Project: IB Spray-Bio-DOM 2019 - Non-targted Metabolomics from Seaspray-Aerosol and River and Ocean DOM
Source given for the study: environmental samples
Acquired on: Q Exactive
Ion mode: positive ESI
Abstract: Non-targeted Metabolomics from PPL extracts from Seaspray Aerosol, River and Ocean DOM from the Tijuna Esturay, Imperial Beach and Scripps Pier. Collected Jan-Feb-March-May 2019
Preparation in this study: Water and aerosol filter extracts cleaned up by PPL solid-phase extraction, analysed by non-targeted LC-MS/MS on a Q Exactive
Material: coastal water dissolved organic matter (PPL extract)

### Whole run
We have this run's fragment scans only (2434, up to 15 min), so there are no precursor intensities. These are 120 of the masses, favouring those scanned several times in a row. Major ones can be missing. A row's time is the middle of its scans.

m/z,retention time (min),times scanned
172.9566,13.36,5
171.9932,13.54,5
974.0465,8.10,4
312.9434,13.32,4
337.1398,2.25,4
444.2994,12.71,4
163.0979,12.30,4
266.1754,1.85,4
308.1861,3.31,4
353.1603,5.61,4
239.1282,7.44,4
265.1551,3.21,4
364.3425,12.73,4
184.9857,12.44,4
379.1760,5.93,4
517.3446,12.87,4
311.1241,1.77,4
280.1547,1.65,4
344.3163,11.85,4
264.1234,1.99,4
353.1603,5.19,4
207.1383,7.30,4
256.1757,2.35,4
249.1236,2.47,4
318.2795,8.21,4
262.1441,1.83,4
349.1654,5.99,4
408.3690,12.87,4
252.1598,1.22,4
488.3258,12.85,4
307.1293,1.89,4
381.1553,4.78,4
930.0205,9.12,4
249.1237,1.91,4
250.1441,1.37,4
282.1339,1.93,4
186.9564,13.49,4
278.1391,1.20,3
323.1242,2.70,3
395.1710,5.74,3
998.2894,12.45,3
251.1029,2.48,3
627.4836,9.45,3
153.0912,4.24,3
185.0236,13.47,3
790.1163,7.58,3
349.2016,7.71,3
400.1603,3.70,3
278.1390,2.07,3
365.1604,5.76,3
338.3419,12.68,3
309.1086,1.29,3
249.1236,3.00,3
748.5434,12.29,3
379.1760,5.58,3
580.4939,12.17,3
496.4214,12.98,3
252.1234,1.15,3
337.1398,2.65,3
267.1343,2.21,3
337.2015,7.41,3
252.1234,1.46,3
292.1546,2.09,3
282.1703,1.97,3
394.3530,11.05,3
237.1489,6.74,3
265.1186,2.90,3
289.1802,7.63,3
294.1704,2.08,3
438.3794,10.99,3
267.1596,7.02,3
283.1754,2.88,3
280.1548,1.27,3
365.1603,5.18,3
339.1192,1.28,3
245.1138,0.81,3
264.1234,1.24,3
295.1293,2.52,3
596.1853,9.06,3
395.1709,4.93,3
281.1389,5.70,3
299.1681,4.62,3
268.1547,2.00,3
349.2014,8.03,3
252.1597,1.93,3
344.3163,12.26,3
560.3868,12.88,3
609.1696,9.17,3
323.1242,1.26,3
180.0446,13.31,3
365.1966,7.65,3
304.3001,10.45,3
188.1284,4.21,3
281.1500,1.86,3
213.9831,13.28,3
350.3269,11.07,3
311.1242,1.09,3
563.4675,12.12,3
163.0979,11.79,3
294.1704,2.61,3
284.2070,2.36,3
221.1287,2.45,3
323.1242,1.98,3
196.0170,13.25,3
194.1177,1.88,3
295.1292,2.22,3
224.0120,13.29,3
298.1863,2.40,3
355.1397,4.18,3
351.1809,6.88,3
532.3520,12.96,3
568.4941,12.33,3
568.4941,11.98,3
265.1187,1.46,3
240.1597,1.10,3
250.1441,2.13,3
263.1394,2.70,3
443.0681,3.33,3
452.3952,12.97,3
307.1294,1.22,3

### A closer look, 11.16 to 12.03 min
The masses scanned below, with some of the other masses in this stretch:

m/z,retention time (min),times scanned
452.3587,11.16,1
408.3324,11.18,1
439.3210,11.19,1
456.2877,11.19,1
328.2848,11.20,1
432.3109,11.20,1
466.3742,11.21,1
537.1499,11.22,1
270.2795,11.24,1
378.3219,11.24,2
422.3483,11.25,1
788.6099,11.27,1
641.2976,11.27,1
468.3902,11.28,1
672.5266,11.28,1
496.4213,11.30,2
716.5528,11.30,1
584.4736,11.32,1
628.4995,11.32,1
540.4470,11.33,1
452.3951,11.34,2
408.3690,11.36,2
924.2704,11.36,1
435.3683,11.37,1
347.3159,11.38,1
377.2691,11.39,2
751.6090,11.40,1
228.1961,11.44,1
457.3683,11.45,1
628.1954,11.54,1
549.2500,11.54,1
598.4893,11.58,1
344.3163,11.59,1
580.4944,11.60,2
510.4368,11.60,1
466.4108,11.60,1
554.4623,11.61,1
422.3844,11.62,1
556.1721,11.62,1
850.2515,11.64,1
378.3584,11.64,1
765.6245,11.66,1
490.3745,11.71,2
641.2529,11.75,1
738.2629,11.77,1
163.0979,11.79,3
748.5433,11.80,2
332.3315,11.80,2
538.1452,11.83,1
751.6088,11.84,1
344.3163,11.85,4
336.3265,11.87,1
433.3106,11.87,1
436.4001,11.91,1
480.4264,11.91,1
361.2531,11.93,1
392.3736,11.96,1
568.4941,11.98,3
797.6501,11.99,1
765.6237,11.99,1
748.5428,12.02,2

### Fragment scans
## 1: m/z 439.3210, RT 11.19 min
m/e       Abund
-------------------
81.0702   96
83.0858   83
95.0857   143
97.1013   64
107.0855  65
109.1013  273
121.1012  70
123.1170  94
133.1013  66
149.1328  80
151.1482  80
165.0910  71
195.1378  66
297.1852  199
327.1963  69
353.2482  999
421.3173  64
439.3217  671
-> Tentative composition C29H43O3+. Estimated probability 0.65.
Fragment ions: 81.0702 = C6H9+; 83.0858 = C6H11+; 95.0857 = C7H11+; 97.1013 = C7H13+; 107.0855 = C8H11+; 109.1013 = C8H13+; 121.1012 = C9H13+; 123.1170 = C9H15+; 133.1013 = C10H13+; 149.1328 = C11H17+; 151.1482 = C11H19+; 165.0910 = C10H13O2+; 195.1378 = C12H19O2+; 297.1852 = C20H25O2+; 327.1963 = C21H27O3+; 353.2482 = C24H33O2+ (loss of C5H10O); 439.3217 = C29H43O3+ (precursor)

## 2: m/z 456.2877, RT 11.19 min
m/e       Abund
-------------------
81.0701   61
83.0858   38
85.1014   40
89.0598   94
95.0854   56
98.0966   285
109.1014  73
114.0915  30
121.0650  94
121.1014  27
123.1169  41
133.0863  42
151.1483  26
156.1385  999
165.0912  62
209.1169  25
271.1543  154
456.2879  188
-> Low-mass fragments fit 156.1385 C9H18NO+, 121.0650 C8H9O+, 109.1014 C8H13+, 98.0966 C6H12N+, 95.0854 C7H11+, 89.0598 C4H9O2+, 81.0701 C6H9+. Candidate ion formulas, none certain: C24H43NO5P+, score 0.36. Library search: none.

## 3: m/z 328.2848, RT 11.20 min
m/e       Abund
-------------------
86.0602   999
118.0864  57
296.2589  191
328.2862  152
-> Composition C19H38NO3+; not identified further. Estimated probability 1.00.
Fragment ions: 86.0602 = C4H8NO+; 118.0864 = C5H12NO2+; 296.2589 = C18H34NO2+ (loss of CH4O); 328.2862 = C19H38NO3+ (precursor)

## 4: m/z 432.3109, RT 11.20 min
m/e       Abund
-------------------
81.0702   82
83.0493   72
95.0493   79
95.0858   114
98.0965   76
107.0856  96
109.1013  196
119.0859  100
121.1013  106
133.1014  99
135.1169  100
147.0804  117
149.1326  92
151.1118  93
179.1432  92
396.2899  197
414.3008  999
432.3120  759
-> Composition C26H42NO4+; not identified further. Estimated probability 1.00.
Fragment ions: 81.0702 = C6H9+; 83.0493 = C5H7O+; 95.0493 = C6H7O+; 95.0858 = C7H11+; 98.0965 = C6H12N+; 107.0856 = C8H11+; 109.1013 = C8H13+; 119.0859 = C9H11+; 121.1013 = C9H13+; 133.1014 = C10H13+; 135.1169 = C10H15+; 147.0804 = C10H11O+; 149.1326 = C11H17+; 151.1118 = C10H15O+; 179.1432 = C12H19O+; 396.2899 = C26H38NO2+ (loss of 2 H2O); 414.3008 = C26H40NO3+ (loss of H2O); 432.3120 = C26H42NO4+ (precursor)

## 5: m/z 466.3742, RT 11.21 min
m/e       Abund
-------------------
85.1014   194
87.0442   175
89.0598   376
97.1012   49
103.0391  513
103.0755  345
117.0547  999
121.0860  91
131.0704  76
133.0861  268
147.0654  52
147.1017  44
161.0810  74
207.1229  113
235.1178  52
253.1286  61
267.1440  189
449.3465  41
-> Tentatively CCCCCCCCCCCCCOCCOCCOCCOCCOCC(=O)OC or a related isomer (C24H48O7, [M+NH4]+). Estimated probability 0.59. Likely class: Carboxylic acids and derivatives.
Fragment ions: 85.1014 = C6H13+; 87.0442 = C4H7O2+; 97.1012 = C7H13+; 103.0391 = C4H7O3+; 103.0755 = C5H11O2+; 117.0547 = C5H9O3+; 121.0860 = C5H13O3+; 131.0704 = C6H11O3+; 147.0654 = C6H11O4+; 147.1017 = C7H15O3+; 161.0810 = C7H13O4+; 207.1229 = C9H19O5+; 235.1178 = C10H19O6+; 253.1286 = C10H21O7+; 267.1440 = C11H23O7+

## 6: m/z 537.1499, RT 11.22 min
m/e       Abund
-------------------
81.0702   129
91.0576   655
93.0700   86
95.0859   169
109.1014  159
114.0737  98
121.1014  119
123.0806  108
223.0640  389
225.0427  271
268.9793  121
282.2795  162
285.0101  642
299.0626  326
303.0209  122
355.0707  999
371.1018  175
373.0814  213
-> Reads as siloxane background ion. Estimated probability 0.95.

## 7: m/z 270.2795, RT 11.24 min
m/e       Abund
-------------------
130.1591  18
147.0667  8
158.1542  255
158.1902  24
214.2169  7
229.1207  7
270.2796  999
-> Composition C17H36NO+; not identified further. Estimated probability 1.00.
Ranked candidates for C17H35NO [M+H]+: 21% N-octylnonanamide, CCCCCCCCNC(=O)CCCCCCCC; 79% none of these
Fragment ions: 130.1591 = C8H20N+; 158.1542 = C9H20NO+; 158.1902 = C10H24N+; 270.2796 = C17H36NO+ (precursor)

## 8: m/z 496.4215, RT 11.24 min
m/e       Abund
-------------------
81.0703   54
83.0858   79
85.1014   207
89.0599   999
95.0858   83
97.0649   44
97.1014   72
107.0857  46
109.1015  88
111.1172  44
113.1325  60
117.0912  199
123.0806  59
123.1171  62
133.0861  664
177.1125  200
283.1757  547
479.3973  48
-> Tentatively 3,6,9,12,15,18-Hexaoxadotriacontan-1-ol, CCCCCCCCCCCCCCOCCOCCOCCOCCOCCOCCO or a related isomer (C26H54O7, [M+NH4]+). Estimated probability 0.51. Likely class: Organooxygen compounds.
Ranked candidates for C26H54O7 [M+NH4]+: 44% 3,6,9,12,15,18-Hexaoxadotriacontan-1-ol, CCCCCCCCCCCCCCOCCOCCOCCOCCOCCOCCO; 56% none of these
Fragment ions: 81.0703 = C6H9+; 83.0858 = C6H11+; 85.1014 = C6H13+; 95.0858 = C7H11+; 97.0649 = C6H9O+; 97.1014 = C7H13+; 107.0857 = C8H11+; 109.1015 = C8H13+; 111.1172 = C8H15+; 113.1325 = C8H17+; 117.0912 = C6H13O2+; 123.0806 = C8H11O+; 123.1171 = C9H15+; 283.1757 = C12H27O7+

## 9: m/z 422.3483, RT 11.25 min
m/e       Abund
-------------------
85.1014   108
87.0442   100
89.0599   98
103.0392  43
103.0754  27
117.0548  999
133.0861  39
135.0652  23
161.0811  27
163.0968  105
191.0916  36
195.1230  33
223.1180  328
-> Tentatively methyl 2-[2-[2-(2-tridecoxyethoxy)ethoxy]ethoxy]acetate, CCCCCCCCCCCCCOCCOCCOCCOCC(=O)OC or a related isomer (C22H44O6, [M+NH4]+). Estimated probability 0.62. Likely class: Carboxylic acids and derivatives.
Fragment ions: 85.1014 = C6H13+; 87.0442 = C4H7O2+; 103.0392 = C4H7O3+; 117.0548 = C5H9O3+; 163.0968 = C7H15O4+; 223.1180 = C9H19O6+

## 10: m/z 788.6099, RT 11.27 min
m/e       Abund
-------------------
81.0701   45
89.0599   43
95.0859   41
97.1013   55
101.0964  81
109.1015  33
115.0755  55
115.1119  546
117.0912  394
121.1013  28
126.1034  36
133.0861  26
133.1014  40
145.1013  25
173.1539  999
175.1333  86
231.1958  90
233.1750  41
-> Likely formula C40H82O13 ([M+NH4]+, ion C40H86NO13+). Estimated probability 0.86. Likely class: Organooxygen compounds.
Ranked candidates for C40H82O13 [M+NH4]+: 49% CCCCOCC(C)OCC(C)OCC(C)OCC(C)OCC(C)OCC(C)OCC(C)OCC(C)OCC(C)OCC(C)OCC(C)OCC(C)O; 15% CCCCOC(C)COC(C)COC(C)COC(C)COC(C)COC(C)COC(C)COC(C)COC(C)COC(C)COC(C)COC(C)CO; 36% none of these
Fragment ions: 81.0701 = C6H9+; 89.0599 = C4H9O2+; 95.0859 = C7H11+; 97.1013 = C7H13+; 101.0964 = C6H13O+; 115.0755 = C6H11O2+; 115.1119 = C7H15O+; 117.0912 = C6H13O2+; 133.1014 = C10H13+; 173.1539 = C10H21O2+; 175.1333 = C9H19O3+; 231.1958 = C13H27O3+; 233.1750 = C12H25O4+

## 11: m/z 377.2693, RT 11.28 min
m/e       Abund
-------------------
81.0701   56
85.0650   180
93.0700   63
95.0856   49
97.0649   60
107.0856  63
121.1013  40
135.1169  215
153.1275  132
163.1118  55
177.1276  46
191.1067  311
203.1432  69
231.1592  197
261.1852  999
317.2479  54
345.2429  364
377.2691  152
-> Composition C23H37O4+; not identified further. Estimated probability 0.99.
Fragment ions: 81.0701 = C6H9+; 85.0650 = C5H9O+; 93.0700 = C7H9+; 95.0856 = C7H11+; 97.0649 = C6H9O+; 107.0856 = C8H11+; 121.1013 = C9H13+; 135.1169 = C10H15+; 153.1275 = C10H17O+; 163.1118 = C11H15O+; 177.1276 = C12H17O+; 191.1067 = C12H15O2+; 203.1432 = C14H19O+; 231.1592 = C12H23O4+; 261.1852 = C17H25O2+; 317.2479 = C21H33O2+ (loss of C2H4O2); 345.2429 = C22H33O3+ (loss of CH4O); 377.2691 = C23H37O4+ (precursor)

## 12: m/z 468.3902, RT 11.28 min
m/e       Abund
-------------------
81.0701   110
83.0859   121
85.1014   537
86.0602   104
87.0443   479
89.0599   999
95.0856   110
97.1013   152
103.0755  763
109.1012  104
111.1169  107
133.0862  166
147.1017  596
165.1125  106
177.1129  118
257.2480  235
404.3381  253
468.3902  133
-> Composition C24H54NO7+; not identified further. Estimated probability 0.91.
Fragment ions: 81.0701 = C6H9+; 83.0859 = C6H11+; 85.1014 = C6H13+; 87.0443 = C4H7O2+; 95.0856 = C7H11+; 97.1013 = C7H13+; 103.0755 = C5H11O2+; 109.1012 = C8H13+; 111.1169 = C8H15+; 147.1017 = C7H15O3+; 165.1125 = C7H17O4+; 257.2480 = C16H33O2+; 404.3381 = C22H46NO5+; 468.3902 = C24H54NO7+ (precursor)

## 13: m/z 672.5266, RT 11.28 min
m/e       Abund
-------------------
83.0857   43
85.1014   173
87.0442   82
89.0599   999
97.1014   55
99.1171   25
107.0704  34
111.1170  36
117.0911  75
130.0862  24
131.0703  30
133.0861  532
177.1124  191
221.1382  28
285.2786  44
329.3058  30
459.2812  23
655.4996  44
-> Likely formula C34H70O11 ([M+NH4]+, ion C34H74NO11+). Estimated probability 0.98. Likely class: Organooxygen compounds.
Ranked candidates for C34H70O11 [M+NH4]+: 50% CCCCCCCCCCCCCCOCCOCCOCCOCCOCCOCCOCCOCCOCCOCCO; 50% none of these
Fragment ions: 83.0857 = C6H11+; 85.1014 = C6H13+; 87.0442 = C4H7O2+; 89.0599 = C4H9O2+; 97.1014 = C7H13+; 117.0911 = C6H13O2+; 133.0861 = C6H13O3+; 177.1124 = C8H17O4+; 285.2786 = C18H37O2+; 655.4996 = C34H71O11+ (loss of NH3)

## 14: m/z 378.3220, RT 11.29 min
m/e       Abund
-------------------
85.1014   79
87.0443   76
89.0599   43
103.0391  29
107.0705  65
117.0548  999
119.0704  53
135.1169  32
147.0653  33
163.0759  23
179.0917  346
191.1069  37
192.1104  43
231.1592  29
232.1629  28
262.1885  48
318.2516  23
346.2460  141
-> Tentatively methyl 2-[2-(2-tridecoxyethoxy)ethoxy]acetate, CCCCCCCCCCCCCOCCOCCOCC(=O)OC or a related isomer (C20H40O5, [M+NH4]+). Estimated probability 0.52.
Fragment ions: 85.1014 = C6H13+; 87.0443 = C4H7O2+; 107.0705 = C4H11O3+; 117.0548 = C5H9O3+; 119.0704 = C5H11O3+; 179.0917 = C7H15O5+

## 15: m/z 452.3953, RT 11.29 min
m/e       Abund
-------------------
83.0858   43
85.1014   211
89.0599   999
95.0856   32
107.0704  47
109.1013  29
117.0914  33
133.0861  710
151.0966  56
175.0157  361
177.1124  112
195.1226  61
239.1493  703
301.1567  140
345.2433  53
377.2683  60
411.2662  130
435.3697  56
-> Tentatively CCCCCCCCCCCCCCOCCOCCOCCOCCOCCO or a related isomer (C24H50O6, [M+NH4]+). Estimated probability 0.52. Likely class: Organooxygen compounds.
Ranked candidates for C24H50O6 [M+NH4]+: 42% CCCCCCCCCCCCCCOCCOCCOCCOCCOCCO; 58% none of these
Fragment ions: 83.0858 = C6H11+; 85.1014 = C6H13+; 107.0704 = C4H11O3+; 151.0966 = C6H15O4+; 195.1226 = C8H19O5+; 239.1493 = C10H23O6+; 435.3697 = C24H51O6+ (loss of NH3)

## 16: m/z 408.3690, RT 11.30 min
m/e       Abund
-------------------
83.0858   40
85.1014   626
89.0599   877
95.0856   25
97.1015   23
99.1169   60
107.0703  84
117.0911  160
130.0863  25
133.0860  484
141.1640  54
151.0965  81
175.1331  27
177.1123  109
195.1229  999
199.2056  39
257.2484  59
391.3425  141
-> Likely formula C22H46O5 ([M+NH4]+, ion C22H50NO5+). Estimated probability 0.98. Likely class: Organooxygen compounds.
Ranked candidates for C22H46O5 [M+NH4]+: 25% CCCCCCCCCCOCC(C)OCC(C)OCC(C)OCC(C)O; 14% 2-[2-[2-(2-tetradecoxyethoxy)ethoxy]ethoxy]ethanol, CCCCCCCCCCCCCCOCCOCCOCCOCCO; 10% 1-[2-[2-[2-(2-butoxyethoxy)ethoxy]ethoxy]ethoxy]decane, CCCCCCCCCCOCCOCCOCCOCCOCCCC; 51% none of these
Fragment ions: 85.1014 = C6H13+; 99.1169 = C7H15+; 107.0703 = C4H11O3+; 117.0911 = C6H13O2+; 141.1640 = C10H21+; 151.0965 = C6H15O4+; 195.1229 = C8H19O5+; 391.3425 = C22H47O5+ (loss of NH3)

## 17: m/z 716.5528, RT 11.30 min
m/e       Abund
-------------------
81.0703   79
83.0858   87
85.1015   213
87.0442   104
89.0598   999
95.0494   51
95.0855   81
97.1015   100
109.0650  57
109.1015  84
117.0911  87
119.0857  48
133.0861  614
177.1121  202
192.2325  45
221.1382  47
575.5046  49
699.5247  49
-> Tentatively CCCCCCCCCCCCCCOCCOCCOCCOCCOCCOCCOCCOCCOCCOCCOCCO or a related isomer (C36H74O12, [M+NH4]+). Estimated probability 0.66. Likely class: Organooxygen compounds.
Fragment ions: 81.0703 = C6H9+; 83.0858 = C6H11+; 85.1015 = C6H13+; 87.0442 = C4H7O2+; 89.0598 = C4H9O2+; 95.0494 = C6H7O+; 95.0855 = C7H11+; 97.1015 = C7H13+; 109.0650 = C7H9O+; 109.1015 = C8H13+; 117.0911 = C6H13O2+; 119.0857 = C9H11+; 133.0861 = C6H13O3+; 177.1121 = C8H17O4+; 221.1382 = C10H21O5+; 699.5247 = C36H75O12+ (loss of NH3)

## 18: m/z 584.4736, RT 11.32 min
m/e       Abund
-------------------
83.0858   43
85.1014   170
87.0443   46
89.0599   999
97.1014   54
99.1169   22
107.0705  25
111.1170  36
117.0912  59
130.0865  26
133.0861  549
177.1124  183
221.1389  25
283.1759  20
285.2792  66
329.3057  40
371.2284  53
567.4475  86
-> Tentatively CCCCCCCCCCCCCCOCCOCCOCCOCCOCCOCCOCCOCCO or a related isomer (C30H62O9, [M+NH4]+). Estimated probability 0.53. Likely class: Organooxygen compounds.
Ranked candidates for C30H62O9 [M+NH4]+: 45% CCCCCCCCCCCCCCOCCOCCOCCOCCOCCOCCOCCOCCO; 55% none of these
Fragment ions: 83.0858 = C6H11+; 85.1014 = C6H13+; 87.0443 = C4H7O2+; 89.0599 = C4H9O2+; 97.1014 = C7H13+; 117.0912 = C6H13O2+; 133.0861 = C6H13O3+; 177.1124 = C8H17O4+; 285.2792 = C18H37O2+; 371.2284 = C16H35O9+; 567.4475 = C30H63O9+ (loss of NH3)

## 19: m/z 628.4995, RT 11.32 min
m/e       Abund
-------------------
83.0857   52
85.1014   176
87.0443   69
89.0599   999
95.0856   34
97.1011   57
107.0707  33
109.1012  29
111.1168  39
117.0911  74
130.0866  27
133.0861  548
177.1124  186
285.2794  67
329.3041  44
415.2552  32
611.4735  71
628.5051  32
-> Likely formula C32H66O10 ([M+NH4]+, ion C32H70NO10+). Estimated probability 0.95. Likely class: Organooxygen compounds.
Fragment ions: 83.0857 = C6H11+; 85.1014 = C6H13+; 87.0443 = C4H7O2+; 89.0599 = C4H9O2+; 97.1011 = C7H13+; 117.0911 = C6H13O2+; 133.0861 = C6H13O3+; 177.1124 = C8H17O4+; 285.2794 = C18H37O2+; 611.4735 = C32H67O10+ (loss of NH3); 628.5051 = C32H70NO10+ (precursor)

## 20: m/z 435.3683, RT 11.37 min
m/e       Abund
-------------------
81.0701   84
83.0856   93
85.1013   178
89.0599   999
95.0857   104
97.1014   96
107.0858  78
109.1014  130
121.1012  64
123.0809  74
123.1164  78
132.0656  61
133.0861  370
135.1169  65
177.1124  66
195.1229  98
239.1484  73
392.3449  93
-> Elutes with scan 15, and the two masses fit one molecule, C24H50O6, as [M+NH4]+ there and [M+H]+ here. Tentatively CCCCCCCCCCCCCCOCCOCCOCCOCCOCCO or a related isomer (C24H50O6, [M+H]+). Estimated probability 0.52. Likely class: Organooxygen compounds.
Fragment ions: 81.0701 = C6H9+; 83.0856 = C6H11+; 85.1013 = C6H13+; 95.0857 = C7H11+; 97.1014 = C7H13+; 107.0858 = C8H11+; 109.1014 = C8H13+; 121.1012 = C9H13+; 123.0809 = C8H11O+; 123.1164 = C9H15+; 135.1169 = C10H15+; 195.1229 = C8H19O5+; 239.1484 = C10H23O6+

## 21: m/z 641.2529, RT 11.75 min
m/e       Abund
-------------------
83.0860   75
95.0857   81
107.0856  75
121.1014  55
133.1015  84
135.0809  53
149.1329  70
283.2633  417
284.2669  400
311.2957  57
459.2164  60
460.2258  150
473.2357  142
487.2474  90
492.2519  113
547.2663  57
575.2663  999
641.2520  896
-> Low-mass fragments fit 149.1329 C11H17+, 135.0809 C9H11O+, 133.1015 C10H13+, 121.1014 C9H13+, 107.0856 C8H11+, 95.0857 C7H11+, 83.0860 C6H11+. No formula scored well. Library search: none.

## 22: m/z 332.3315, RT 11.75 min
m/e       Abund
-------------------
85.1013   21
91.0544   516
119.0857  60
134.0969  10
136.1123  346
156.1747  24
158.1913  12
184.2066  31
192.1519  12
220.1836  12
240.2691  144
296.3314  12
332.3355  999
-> Candidate ion formulas, none certain: C23H42N+, score 0.85. Assuming C23H42N+: peaks explained: 240.2691 C16H34N+, 184.2066 C12H26N+, 156.1747 C10H22N+, 136.1123 C9H14N+, 119.0857 C9H11+, 91.0544 C7H7+, 85.1013 C6H13+. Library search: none.

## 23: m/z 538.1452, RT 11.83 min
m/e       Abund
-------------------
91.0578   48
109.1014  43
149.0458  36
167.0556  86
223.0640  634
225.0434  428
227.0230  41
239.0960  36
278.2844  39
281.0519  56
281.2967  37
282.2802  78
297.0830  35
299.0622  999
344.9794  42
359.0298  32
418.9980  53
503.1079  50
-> Reads as siloxane background ion. Estimated probability 0.95.

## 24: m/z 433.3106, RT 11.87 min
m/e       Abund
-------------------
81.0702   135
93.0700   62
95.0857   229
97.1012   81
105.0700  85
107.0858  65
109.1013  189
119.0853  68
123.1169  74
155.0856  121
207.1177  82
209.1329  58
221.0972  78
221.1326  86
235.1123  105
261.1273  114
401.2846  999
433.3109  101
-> Tentative composition C30H41O2+. Estimated probability 0.82.
Fragment ions: 81.0702 = C6H9+; 93.0700 = C7H9+; 95.0857 = C7H11+; 97.1012 = C7H13+; 105.0700 = C8H9+; 107.0858 = C8H11+; 109.1013 = C8H13+; 119.0853 = C9H11+; 123.1169 = C9H15+; 155.0856 = C12H11+; 207.1177 = C16H15+; 209.1329 = C16H17+; 221.0972 = C16H13O+; 221.1326 = C17H17+; 235.1123 = C17H15O+; 261.1273 = C19H17O+; 401.2846 = C29H37O+ (loss of CH4O); 433.3109 = C30H41O2+ (precursor)

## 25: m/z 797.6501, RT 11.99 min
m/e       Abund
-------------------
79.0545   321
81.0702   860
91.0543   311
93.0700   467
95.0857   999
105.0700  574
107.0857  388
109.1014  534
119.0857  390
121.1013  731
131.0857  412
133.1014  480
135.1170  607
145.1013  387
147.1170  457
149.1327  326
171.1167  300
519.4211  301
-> Low-mass fragments fit 171.1167 C13H15+, 149.1327 C11H17+, 147.1170 C11H15+, 145.1013 C11H13+, 135.1170 C10H15+, 133.1014 C10H13+, 131.0857 C10H11+, 121.1013 C9H13+, 119.0857 C9H11+, 109.1014 C8H13+, 107.0857 C8H11+, 105.0700 C8H9+, 95.0857 C7H11+, 93.0700 C7H9+, 91.0543 C7H7+, 81.0702 C6H9+, 79.0545 C6H7+. Often a marker: 91.0543 (benzyl or tropylium); isomers are possible. No formula scored well. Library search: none.

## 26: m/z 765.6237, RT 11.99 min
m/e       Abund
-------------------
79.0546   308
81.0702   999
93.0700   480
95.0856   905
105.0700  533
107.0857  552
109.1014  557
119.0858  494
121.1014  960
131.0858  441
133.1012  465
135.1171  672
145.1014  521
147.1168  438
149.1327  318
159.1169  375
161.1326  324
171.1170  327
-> Low-mass fragments fit 171.1170 C13H15+, 161.1326 C12H17+, 159.1169 C12H15+, 149.1327 C11H17+, 147.1168 C11H15+, 145.1014 C11H13+, 135.1171 C10H15+, 133.1012 C10H13+, 131.0858 C10H11+, 121.1014 C9H13+, 119.0858 C9H11+, 109.1014 C8H13+, 107.0857 C8H11+, 105.0700 C8H9+, 95.0856 C7H11+, 93.0700 C7H9+, 81.0702 C6H9+, 79.0546 C6H7+. No formula scored well. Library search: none.

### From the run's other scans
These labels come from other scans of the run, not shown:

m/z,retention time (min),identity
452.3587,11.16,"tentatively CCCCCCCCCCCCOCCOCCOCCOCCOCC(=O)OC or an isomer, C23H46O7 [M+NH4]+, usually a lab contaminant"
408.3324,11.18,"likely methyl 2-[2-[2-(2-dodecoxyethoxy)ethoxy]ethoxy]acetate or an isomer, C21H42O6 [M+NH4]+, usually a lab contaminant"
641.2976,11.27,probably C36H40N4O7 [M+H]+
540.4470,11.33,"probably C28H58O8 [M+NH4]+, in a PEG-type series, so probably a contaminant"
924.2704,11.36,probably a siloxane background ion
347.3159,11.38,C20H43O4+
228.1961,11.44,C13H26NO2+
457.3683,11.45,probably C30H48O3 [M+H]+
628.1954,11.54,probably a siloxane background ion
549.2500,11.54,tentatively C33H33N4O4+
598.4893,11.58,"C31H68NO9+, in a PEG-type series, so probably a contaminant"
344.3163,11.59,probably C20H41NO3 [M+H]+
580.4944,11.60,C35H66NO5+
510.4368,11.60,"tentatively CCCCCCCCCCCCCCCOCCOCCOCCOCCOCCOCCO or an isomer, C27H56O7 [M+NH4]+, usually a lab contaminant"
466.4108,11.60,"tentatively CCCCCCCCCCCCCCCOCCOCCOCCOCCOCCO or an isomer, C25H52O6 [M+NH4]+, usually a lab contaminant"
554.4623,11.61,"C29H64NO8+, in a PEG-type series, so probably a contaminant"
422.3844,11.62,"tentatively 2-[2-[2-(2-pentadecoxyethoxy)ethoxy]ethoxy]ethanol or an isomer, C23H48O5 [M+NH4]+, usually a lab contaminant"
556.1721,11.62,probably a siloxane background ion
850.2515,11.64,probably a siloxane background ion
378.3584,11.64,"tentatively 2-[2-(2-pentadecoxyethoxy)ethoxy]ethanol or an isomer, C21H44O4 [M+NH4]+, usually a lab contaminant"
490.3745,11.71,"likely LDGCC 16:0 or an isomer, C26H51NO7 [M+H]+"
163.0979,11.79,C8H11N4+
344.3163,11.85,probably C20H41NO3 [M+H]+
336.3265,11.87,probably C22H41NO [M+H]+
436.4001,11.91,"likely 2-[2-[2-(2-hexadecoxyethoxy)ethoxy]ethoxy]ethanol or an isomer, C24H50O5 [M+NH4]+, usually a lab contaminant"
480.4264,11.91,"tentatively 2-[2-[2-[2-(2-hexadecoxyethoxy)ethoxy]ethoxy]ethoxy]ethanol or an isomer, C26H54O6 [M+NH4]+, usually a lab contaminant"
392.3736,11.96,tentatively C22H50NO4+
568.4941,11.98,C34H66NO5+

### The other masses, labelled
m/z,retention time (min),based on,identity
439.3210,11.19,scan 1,tentatively C29H43O3+
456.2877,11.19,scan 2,no label
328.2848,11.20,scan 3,C19H38NO3+
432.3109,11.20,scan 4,C26H42NO4+
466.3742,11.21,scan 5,"tentatively CCCCCCCCCCCCCOCCOCCOCCOCCOCC(=O)OC or an isomer, C24H48O7 [M+NH4]+, usually a lab contaminant"
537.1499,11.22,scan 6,probably a siloxane background ion
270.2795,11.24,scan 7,C17H36NO+
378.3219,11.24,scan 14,"tentatively methyl 2-[2-(2-tridecoxyethoxy)ethoxy]acetate or an isomer, C20H40O5 [M+NH4]+, usually a lab contaminant"
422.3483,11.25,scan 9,"tentatively methyl 2-[2-[2-(2-tridecoxyethoxy)ethoxy]ethoxy]acetate or an isomer, C22H44O6 [M+NH4]+, usually a lab contaminant"
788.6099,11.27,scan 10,probably C40H82O13 [M+NH4]+
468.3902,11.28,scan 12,"C24H54NO7+, in a PEG-type series, so probably a contaminant"
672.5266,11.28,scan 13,"probably C34H70O11 [M+NH4]+, in a PEG-type series, so probably a contaminant"
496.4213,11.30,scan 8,"tentatively 3,6,9,12,15,18-Hexaoxadotriacontan-1-ol or an isomer, C26H54O7 [M+NH4]+, usually a lab contaminant"
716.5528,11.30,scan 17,"tentatively CCCCCCCCCCCCCCOCCOCCOCCOCCOCCOCCOCCOCCOCCOCCOCCO or an isomer, C36H74O12 [M+NH4]+, usually a lab contaminant"
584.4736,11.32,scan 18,"tentatively CCCCCCCCCCCCCCOCCOCCOCCOCCOCCOCCOCCOCCO or an isomer, C30H62O9 [M+NH4]+, usually a lab contaminant"
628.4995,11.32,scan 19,"probably C32H66O10 [M+NH4]+, in a PEG-type series, so probably a contaminant"
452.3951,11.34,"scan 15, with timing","probably [M+NH4]+ of the molecule that gives 435.3683 (tentatively CCCCCCCCCCCCCCOCCOCCOCCOCCOCCO or an isomer), usually a lab contaminant"
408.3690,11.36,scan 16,"probably C22H46O5 [M+NH4]+, in a PEG-type series, so probably a contaminant"
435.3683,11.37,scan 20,"tentatively CCCCCCCCCCCCCCOCCOCCOCCOCCOCCO or an isomer, C24H50O6 [M+H]+, usually a lab contaminant"
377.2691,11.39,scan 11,C23H37O4+
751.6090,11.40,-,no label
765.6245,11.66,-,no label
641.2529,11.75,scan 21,no label
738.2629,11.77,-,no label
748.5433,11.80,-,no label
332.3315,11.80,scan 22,no label
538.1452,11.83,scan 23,probably a siloxane background ion
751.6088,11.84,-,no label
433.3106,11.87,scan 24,tentatively C30H41O2+
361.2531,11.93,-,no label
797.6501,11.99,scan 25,no label
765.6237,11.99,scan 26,no label
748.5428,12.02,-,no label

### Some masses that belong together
- At 11.37 min, 2 masses probably come from one molecule, tentatively CCCCCCCCCCCCCCOCCOCCOCCOCCOCCO or an isomer (C24H50O6), usually a lab contaminant: 435.3683 [M+H]+ and 452.3951 [M+NH4]+.